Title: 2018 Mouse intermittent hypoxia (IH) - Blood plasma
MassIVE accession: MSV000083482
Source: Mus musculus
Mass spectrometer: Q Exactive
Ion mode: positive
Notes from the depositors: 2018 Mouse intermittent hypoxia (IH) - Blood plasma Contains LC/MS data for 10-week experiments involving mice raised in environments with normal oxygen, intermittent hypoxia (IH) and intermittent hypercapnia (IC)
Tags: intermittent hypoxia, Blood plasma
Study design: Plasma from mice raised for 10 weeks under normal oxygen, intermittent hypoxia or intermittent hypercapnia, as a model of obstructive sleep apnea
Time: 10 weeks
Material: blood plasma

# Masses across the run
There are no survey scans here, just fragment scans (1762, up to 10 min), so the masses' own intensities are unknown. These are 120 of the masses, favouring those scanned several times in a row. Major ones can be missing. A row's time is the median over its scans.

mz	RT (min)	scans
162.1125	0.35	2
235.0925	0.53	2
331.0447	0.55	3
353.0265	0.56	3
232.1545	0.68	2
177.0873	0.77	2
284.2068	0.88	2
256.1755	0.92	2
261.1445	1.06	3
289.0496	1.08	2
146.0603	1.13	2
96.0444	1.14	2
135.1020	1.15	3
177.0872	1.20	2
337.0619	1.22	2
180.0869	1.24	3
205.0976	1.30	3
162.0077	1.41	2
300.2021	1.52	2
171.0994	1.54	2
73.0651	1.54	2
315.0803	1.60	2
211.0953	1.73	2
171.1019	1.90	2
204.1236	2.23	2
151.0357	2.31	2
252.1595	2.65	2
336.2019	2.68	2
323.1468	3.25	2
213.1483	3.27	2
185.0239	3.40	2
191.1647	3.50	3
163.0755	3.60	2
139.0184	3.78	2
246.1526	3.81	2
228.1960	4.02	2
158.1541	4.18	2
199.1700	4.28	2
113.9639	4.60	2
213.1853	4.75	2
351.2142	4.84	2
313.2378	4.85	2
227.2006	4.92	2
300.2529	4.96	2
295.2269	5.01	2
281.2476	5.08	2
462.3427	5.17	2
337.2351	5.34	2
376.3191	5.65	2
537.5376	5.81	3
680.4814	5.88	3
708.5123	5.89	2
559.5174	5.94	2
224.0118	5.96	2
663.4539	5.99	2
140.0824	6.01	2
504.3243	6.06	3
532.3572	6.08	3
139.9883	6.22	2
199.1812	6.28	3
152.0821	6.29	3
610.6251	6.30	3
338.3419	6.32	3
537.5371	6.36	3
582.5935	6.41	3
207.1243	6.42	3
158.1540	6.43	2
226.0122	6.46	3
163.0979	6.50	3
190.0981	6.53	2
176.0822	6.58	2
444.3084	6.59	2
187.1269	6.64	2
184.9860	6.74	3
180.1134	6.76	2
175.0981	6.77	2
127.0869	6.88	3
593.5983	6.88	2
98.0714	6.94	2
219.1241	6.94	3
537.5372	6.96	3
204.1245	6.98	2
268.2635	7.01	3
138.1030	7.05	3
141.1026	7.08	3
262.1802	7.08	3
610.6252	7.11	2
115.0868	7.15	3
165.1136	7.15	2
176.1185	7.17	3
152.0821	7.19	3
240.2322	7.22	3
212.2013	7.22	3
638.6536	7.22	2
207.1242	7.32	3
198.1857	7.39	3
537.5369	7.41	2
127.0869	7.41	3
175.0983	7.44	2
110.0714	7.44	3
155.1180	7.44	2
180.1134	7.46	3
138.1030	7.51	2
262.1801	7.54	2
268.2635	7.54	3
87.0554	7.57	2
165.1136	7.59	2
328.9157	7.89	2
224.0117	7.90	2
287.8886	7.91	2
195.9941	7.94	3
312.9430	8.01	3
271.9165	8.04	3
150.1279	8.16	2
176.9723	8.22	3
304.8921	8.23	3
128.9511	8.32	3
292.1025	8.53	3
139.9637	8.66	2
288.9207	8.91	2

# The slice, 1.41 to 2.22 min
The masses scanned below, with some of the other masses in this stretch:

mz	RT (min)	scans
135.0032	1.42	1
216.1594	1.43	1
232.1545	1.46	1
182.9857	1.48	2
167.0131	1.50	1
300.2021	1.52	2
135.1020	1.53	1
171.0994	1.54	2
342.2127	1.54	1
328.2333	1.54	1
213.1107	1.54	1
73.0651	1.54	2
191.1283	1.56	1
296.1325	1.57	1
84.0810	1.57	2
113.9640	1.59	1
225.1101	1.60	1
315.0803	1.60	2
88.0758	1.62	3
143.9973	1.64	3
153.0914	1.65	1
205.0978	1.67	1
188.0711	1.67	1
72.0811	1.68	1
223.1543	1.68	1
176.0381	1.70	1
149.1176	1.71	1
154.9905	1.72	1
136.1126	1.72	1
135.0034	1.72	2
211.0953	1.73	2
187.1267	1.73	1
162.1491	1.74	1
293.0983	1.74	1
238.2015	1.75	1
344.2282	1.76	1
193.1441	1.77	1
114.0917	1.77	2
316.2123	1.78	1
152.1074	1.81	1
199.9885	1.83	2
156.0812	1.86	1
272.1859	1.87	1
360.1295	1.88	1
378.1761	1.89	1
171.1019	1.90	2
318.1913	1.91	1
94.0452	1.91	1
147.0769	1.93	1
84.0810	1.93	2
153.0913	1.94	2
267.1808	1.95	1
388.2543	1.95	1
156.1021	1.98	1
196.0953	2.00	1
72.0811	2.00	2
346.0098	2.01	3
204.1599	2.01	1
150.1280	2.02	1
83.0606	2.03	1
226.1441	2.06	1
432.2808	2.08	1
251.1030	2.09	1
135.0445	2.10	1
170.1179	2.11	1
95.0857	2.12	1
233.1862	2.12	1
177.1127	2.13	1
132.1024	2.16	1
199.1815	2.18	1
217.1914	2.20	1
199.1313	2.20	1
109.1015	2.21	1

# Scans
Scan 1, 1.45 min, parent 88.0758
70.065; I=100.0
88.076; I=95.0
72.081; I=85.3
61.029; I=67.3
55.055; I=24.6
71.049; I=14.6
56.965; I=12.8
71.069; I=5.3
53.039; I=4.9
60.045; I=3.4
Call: C4H10NO+; most likely C4H9NO as [M+H]+. No structure assigned.

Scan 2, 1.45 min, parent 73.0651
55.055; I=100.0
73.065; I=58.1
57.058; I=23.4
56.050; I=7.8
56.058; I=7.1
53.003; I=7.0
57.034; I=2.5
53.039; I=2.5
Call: C4H9O+; most likely C4H8O as [M+H]+. No structure assigned.
Candidates for C4H8O [M+H]+, with the chance of each: Tetrahydrofuran, C1CCOC1, p=34% | Butanone, CCC(C)=O, p=8% | 2-methylpropanal, CC(C)C=O, p=6% | Cyclobutanol, OC1CCC1, p=3% | other, p=49%
Annotated peaks: 55.055 C4H7+ (loss of H2O) | 73.065 precursor

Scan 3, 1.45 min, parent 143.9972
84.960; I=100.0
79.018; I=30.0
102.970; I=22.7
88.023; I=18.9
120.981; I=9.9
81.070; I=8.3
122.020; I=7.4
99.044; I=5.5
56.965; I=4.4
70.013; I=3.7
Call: Reads as inorganic or metal-containing ion. A better scan would help confirm this.

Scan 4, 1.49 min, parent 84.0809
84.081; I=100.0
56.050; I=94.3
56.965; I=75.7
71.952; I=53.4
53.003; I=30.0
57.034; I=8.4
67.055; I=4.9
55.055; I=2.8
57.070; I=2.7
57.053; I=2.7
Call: The ion is C5H10N+.

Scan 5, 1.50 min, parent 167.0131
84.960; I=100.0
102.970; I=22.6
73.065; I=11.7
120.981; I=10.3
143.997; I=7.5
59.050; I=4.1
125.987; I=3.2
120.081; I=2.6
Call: Reads as inorganic or metal-containing ion.

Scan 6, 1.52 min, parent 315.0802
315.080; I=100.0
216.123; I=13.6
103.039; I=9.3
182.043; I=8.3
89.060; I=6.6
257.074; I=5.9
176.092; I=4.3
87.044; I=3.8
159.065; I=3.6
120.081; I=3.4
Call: The ion is C10H16N2NaO8+. Class: Carboxylic acids and derivatives.
Annotated peaks: 87.044 C4H7O2+ | 89.060 C4H9O2+ | 103.039 C4H7O3+ | 120.081 C8H10N+ | 159.065 C7H11O4+ | 176.092 C7H14NO4+ | 182.043 C6H9NNaO4+ | 257.074 C8H14N2NaO6+ (loss of C2H2O2) | 315.080 precursor

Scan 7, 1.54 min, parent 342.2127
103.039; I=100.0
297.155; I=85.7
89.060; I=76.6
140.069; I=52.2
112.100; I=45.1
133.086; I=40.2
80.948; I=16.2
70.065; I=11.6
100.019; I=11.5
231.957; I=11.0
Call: C14H32NO8+; most likely C14H28O8 as [M+NH4]+. No structure assigned.
Candidates for C14H28O8 [M+NH4]+, with the chance of each: CCOC(=O)COCCOCCOCCOCCOCCO, p=18% | other, p=82%
Annotated peaks: 89.060 C4H9O2+ | 103.039 C4H7O3+ | 133.086 C6H13O3+ | 297.155 C12H25O8+ (loss of C2H7N)

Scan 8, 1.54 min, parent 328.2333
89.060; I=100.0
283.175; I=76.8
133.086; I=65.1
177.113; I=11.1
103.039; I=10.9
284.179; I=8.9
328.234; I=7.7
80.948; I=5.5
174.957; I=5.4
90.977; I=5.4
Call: Tentatively CCOCCOCCOCCOCCOCCOCCO (C14H30O7, [M+NH4]+).
Candidates for C14H30O7 [M+NH4]+, with the chance of each: CCOCCOCCOCCOCCOCCOCCO, p=60% | other, p=40%
Annotated peaks: 89.060 C4H9O2+ | 103.039 C4H7O3+ | 133.086 C6H13O3+ | 177.113 C8H17O4+ | 283.175 C12H27O7+ (loss of C2H7N) | 328.234 precursor

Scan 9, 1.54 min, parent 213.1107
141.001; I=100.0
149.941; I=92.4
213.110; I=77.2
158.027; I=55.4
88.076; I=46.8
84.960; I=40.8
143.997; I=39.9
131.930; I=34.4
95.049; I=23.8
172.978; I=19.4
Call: Ion formula probably C9H18NaO4+. This ion alone may not settle the call. Much of the strong signal is not assigned to this ion.

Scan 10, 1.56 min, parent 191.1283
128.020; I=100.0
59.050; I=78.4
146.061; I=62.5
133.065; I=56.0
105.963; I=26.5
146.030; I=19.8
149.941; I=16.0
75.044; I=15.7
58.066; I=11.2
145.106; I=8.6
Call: C9H19O4+; most likely C9H18O4 as [M+H]+. No structure assigned. Much of the strong signal is not assigned to this ion.

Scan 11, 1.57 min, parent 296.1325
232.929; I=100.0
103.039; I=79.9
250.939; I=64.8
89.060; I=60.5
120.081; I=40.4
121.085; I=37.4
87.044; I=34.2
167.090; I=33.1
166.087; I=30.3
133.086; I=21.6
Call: Losses from the precursor: C5H7NO3 to 167.090. Small ions: 133.086 C6H13O3+, 120.081 C8H10N+, 103.039 C4H7O3+, 89.060 C4H9O2+, 87.044 C4H7O2+. Often a marker: 133.086 (polyethylene glycol unit), 120.081 (phenylalanine immonium), 89.060 (polyethylene glycol unit); isomers are possible.

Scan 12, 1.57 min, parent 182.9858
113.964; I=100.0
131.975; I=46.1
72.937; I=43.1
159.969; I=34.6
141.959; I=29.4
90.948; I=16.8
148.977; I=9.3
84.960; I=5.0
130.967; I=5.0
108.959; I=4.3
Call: Reads as inorganic or metal-containing ion.

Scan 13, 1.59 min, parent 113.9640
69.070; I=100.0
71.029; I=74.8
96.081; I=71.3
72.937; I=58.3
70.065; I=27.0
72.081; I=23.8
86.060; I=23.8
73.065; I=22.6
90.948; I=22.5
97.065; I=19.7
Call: No confident match or formula.

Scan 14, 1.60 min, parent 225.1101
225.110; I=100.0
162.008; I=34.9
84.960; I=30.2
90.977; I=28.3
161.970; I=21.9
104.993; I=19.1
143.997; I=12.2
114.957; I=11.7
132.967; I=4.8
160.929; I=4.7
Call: Ion formula probably C10H18NaO4+. Much of the strong signal is not assigned to this ion.

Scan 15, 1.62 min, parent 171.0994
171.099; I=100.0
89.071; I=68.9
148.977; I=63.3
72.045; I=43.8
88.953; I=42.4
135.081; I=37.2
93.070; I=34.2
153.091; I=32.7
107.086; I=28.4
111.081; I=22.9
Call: The ion is C7H16NaO3+. This ion alone may not settle the call.

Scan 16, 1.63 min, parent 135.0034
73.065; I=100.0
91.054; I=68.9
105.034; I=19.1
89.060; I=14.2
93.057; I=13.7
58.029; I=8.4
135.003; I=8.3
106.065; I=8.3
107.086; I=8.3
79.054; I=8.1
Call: The ion is C2H3N2O5+. May be an in-source fragment. Much of the strong signal is not assigned to this ion.

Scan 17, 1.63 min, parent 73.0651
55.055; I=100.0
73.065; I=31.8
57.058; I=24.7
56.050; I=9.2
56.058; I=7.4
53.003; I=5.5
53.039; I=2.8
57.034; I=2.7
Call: C4H9O+; most likely C4H8O as [M+H]+. No structure assigned.
Candidates for C4H8O [M+H]+, with the chance of each: Tetrahydrofuran, C1CCOC1, p=34% | Butanone, CCC(C)=O, p=8% | 2-methylpropanal, CC(C)C=O, p=6% | Cyclobutanol, OC1CCC1, p=3% | other, p=49%
Annotated peaks: 55.055 C4H7+ (loss of H2O) | 73.065 precursor

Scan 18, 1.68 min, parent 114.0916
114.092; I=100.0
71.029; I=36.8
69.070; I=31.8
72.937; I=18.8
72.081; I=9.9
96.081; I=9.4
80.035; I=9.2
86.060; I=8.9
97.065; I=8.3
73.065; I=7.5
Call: C6H12NO+; most likely C6H11NO as [M+H]+. No structure assigned.
Annotated peaks: 69.070 C5H9+ (loss of CH3NO) | 72.081 C4H10N+ (loss of C2H2O) | 73.065 C4H9O+ (loss of C2H3N) | 86.060 C4H8NO+ (loss of C2H4) | 96.081 C6H10N+ (loss of H2O) | 97.065 C6H9O+ (loss of NH3) | 114.092 precursor

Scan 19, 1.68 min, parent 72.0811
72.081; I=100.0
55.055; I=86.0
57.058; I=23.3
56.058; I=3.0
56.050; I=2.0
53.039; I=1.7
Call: Ion formula probably C4H10N+.
Annotated peaks: 55.055 C4H7+ (loss of NH3) | 72.081 precursor

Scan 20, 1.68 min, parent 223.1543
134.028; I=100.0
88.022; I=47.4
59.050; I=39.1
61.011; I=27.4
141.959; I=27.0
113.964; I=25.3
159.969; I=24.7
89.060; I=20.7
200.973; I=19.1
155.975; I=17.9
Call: The ion is C10H23O5+. A better scan would help confirm this. Much of the strong signal is not assigned to this ion.

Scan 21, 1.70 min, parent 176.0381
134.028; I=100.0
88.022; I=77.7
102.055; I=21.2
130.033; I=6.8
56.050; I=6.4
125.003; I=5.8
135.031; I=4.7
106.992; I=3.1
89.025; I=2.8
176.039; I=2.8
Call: Ion formula probably C6H10NO3S+. Class: Carboxylic acids and derivatives.
Annotated peaks: 56.050 C3H6N+ | 88.022 C3H6NS+ (loss of C3H4O3) | 102.055 C4H8NO2+ (loss of C2H2OS) | 130.033 C5H8NOS+ (loss of CH2O2) | 134.028 C4H8NO2S+ (loss of C2H2O) | 176.039 precursor

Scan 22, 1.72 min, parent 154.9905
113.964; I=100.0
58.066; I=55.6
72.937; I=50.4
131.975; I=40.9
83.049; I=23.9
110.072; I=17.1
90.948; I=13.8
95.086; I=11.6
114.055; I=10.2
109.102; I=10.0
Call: Likely iron adduct ion: FeC4H7N2O+.

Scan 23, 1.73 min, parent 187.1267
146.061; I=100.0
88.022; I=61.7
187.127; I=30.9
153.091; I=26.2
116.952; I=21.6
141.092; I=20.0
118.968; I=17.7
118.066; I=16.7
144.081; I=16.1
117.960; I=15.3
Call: Ion formula probably C9H19N2S+. The call may need more than this one scan. Much of the strong signal is not assigned to this ion.

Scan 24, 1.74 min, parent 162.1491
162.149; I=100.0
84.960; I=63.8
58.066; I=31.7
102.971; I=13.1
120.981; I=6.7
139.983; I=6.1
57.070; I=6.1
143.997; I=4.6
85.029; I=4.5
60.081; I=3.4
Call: Ion formula probably C8H20NO2+. The call may need more than this one scan.

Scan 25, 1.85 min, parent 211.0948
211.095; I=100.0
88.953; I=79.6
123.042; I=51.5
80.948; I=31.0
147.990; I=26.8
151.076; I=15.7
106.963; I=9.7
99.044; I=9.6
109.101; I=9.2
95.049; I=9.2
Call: Small ions: 109.101 C8H13+, 99.044 C5H7O2+, 95.049 C6H7O+.

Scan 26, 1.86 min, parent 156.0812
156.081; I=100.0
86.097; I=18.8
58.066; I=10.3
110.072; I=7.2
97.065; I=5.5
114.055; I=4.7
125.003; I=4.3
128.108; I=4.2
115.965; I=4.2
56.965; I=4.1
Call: No annotation.

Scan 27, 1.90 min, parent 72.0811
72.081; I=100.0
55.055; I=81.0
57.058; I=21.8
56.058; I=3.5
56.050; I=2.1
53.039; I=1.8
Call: The ion is C4H10N+.
Annotated peaks: 55.055 C4H7+ (loss of NH3) | 72.081 precursor

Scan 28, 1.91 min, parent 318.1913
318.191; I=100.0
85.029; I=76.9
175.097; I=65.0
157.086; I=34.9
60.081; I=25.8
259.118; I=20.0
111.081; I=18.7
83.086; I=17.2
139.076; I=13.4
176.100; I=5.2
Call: Tentatively the lipid CAR 8:1;O2 (C15H27NO6, [M+H]+).
Annotated peaks: 60.081 C3H10N+ | 83.086 C6H11+ | 85.029 C4H5O2+ | 111.081 C7H11O+ | 139.076 C8H11O2+ | 157.086 C8H13O3+ | 175.097 C8H15O4+ | 259.118 C12H19O6+ (loss of C3H9N) | 318.191 precursor

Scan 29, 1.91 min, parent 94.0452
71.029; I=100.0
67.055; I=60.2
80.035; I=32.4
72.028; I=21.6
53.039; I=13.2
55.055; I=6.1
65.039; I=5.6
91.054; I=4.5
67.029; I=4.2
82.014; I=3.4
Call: No annotation.

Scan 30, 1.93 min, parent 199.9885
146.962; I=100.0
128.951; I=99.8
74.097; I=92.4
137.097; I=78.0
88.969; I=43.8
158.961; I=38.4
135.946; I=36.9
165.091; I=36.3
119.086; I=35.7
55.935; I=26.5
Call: Reads as inorganic or metal-containing ion.

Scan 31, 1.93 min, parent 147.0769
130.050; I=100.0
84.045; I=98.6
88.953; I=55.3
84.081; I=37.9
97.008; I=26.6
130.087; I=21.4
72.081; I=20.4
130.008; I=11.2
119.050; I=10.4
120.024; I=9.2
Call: [M+H]+ of C5H10N2O3, probably Glutamine, NC(=O)CCC(N)C(=O)O. Class: Carboxylic acids and derivatives.
Candidates for C5H10N2O3 [M+H]+, with the chance of each: Glutamine, NC(=O)CCC(N)C(=O)O, p=80% | other, p=20%
Annotated peaks: 72.081 C4H10N+ (loss of CHNO3) | 84.045 C4H6NO+ (loss of CH5NO2) | 130.050 C5H8NO3+ (loss of NH3)

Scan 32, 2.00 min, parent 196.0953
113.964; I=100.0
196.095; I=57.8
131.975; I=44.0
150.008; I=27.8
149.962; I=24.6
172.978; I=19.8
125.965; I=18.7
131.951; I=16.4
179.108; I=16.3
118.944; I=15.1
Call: No annotation.

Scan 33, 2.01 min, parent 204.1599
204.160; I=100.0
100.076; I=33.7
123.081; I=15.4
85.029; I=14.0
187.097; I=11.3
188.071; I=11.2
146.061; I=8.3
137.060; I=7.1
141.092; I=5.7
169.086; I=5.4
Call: Ion formula probably C10H22NO3+.
Annotated peaks: 85.029 C4H5O2+ | 100.076 C5H10NO+ | 123.081 C8H11O+ | 141.092 C8H13O2+ | 204.160 precursor

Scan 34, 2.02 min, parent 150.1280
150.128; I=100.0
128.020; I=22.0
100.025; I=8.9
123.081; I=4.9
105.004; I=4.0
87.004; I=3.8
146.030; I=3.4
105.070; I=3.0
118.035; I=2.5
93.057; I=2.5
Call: Ion formula probably C10H16N+.

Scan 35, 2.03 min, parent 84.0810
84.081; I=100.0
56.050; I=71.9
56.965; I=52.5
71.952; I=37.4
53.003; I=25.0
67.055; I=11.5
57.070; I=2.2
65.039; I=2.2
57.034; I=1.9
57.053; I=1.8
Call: The ion is C5H10N+.

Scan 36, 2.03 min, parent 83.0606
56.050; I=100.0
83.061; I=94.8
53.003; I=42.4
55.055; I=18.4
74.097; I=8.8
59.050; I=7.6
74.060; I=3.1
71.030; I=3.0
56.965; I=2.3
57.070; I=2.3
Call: C4H7N2+; most likely C4H6N2 as [M+H]+. No structure assigned.
Candidates for C4H6N2 [M+H]+, with the chance of each: Fomepizole, Cc1cn[nH]c1, p=42% | 4-methylimidazole, Cc1cnc[nH]1, p=8% | other, p=50%
Annotated peaks: 56.050 C3H6N+ (loss of HCN) | 83.061 precursor

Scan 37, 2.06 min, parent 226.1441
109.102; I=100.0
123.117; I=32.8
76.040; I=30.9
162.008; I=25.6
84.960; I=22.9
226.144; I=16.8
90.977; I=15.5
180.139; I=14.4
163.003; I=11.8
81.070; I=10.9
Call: C12H20NO3+; most likely C12H19NO3 as [M+H]+. No structure assigned. Class: Carboxylic acids and derivatives.
Annotated peaks: 76.040 C2H6NO2+ | 81.070 C6H9+ | 109.102 C8H13+ | 123.117 C9H15+ | 180.139 C11H18NO+ (loss of CH2O2) | 226.144 precursor

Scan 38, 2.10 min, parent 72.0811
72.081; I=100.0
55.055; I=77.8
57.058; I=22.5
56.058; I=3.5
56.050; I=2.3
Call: Ion formula probably C4H10N+.
Annotated peaks: 55.055 C4H7+ (loss of NH3) | 72.081 precursor

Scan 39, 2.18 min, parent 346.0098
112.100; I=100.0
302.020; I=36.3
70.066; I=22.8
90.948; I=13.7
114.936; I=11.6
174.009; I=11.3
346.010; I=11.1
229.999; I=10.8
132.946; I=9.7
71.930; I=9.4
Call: Likely iron adduct ion: FeC10H14N2O8+.

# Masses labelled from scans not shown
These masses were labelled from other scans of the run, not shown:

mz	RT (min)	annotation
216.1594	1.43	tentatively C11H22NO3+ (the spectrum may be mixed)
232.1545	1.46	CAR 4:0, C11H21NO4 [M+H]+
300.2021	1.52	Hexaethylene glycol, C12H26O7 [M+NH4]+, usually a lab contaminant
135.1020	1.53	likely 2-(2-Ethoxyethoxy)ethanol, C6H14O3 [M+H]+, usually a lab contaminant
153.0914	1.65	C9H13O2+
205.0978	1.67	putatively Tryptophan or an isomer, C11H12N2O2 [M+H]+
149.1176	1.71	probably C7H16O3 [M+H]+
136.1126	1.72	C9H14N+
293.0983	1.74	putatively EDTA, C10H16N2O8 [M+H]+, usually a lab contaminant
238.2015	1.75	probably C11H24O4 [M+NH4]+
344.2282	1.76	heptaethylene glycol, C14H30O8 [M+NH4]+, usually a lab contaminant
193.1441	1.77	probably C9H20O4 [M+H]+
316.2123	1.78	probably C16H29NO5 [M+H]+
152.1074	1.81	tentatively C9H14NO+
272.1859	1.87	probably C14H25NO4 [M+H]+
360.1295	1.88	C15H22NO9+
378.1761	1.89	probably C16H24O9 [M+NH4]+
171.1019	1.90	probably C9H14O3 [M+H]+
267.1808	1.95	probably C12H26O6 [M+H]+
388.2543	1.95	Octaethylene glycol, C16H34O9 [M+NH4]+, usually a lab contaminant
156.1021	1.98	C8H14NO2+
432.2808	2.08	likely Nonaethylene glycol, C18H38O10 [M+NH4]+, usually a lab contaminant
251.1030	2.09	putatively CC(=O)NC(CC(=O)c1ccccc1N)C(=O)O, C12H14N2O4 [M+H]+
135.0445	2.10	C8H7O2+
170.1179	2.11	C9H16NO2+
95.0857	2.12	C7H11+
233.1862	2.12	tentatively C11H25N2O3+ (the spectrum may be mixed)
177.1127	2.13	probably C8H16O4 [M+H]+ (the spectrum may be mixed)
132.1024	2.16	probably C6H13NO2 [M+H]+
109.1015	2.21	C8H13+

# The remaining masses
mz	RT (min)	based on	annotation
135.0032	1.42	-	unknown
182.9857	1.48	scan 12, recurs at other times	probably an inorganic or metal-containing ion (perhaps background, or a peak's tail)
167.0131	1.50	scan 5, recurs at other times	probably an inorganic or metal-containing ion (perhaps background, or a peak's tail)
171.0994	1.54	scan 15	probably C7H16NaO3+
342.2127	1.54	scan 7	probably C14H28O8 [M+NH4]+
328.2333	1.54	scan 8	tentatively CCOCCOCCOCCOCCOCCOCCO, C14H30O7 [M+NH4]+, usually a lab contaminant
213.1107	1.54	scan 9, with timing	probably [M+Na]+ of the molecule that gives 191.1283 (C9H18O4)
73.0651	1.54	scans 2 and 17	probably C4H8O [M+H]+
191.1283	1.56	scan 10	probably C9H18O4 [M+H]+ (the spectrum may be mixed)
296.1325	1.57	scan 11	unknown
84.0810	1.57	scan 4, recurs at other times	probably C5H10N+ (perhaps background, or a peak's tail)
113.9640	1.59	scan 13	unknown
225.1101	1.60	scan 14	tentatively C10H18NaO4+ (the spectrum may be mixed)
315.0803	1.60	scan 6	C10H16N2NaO8+
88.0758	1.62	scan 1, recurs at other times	probably C4H9NO [M+H]+ (perhaps background, or a peak's tail)
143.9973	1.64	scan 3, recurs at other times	probably an inorganic or metal-containing ion (perhaps background, or a peak's tail)
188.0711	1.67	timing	probably [M+H-NH3]+ of the molecule that gives 205.0978 (putatively Tryptophan or an isomer)
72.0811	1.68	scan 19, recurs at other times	tentatively C4H10N+ (perhaps background, or a peak's tail)
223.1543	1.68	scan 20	probably C10H23O5+ (the spectrum may be mixed)
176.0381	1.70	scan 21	tentatively C6H10NO3S+
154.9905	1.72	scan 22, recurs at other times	probably an iron adduct ion (perhaps background, or a peak's tail)
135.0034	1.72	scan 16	probably C2H3N2O5+ (the spectrum may be mixed)
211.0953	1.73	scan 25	unknown
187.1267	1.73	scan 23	tentatively C9H19N2S+ (the spectrum may be mixed)
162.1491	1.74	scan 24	tentatively C8H20NO2+
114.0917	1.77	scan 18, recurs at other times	probably C6H11NO [M+H]+ (perhaps background, or a peak's tail)
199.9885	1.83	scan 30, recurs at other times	probably an inorganic or metal-containing ion (perhaps background, or a peak's tail)
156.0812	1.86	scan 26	unknown
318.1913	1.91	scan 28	tentatively CAR 8:1;O2, C15H27NO6 [M+H]+
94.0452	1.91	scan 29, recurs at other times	unknown (perhaps background, or a peak's tail)
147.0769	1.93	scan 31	likely Glutamine, C5H10N2O3 [M+H]+
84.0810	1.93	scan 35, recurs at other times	probably C5H10N+ (perhaps background, or a peak's tail)
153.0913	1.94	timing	probably [M+H-H2O]+ of the molecule that gives 171.1019 (C9H14O3)
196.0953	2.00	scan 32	unknown
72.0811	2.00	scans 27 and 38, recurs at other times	C4H10N+ (perhaps background, or a peak's tail)
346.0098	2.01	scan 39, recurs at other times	probably an iron adduct ion (perhaps background, or a peak's tail)
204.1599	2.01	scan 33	tentatively C10H22NO3+
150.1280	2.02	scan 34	tentatively C10H16N+
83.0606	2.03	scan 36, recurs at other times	probably C4H6N2 [M+H]+ (perhaps background, or a peak's tail)
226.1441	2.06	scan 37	probably C12H19NO3 [M+H]+
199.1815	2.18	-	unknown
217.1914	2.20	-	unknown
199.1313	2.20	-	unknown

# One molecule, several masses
- At 1.56 min, 2 masses probably come from one molecule, C9H18O4: 191.1283 [M+H]+ and 213.1107 [M+Na]+.
- At 1.67 min, 2 masses probably come from one molecule, putatively Tryptophan or an isomer (C11H12N2O2): 205.0978 [M+H]+ and 188.0711 [M+H-NH3]+.
- At 1.90 min, 2 masses probably come from one molecule, C9H14O3: 171.1019 [M+H]+ and 153.0913 [M+H-H2O]+.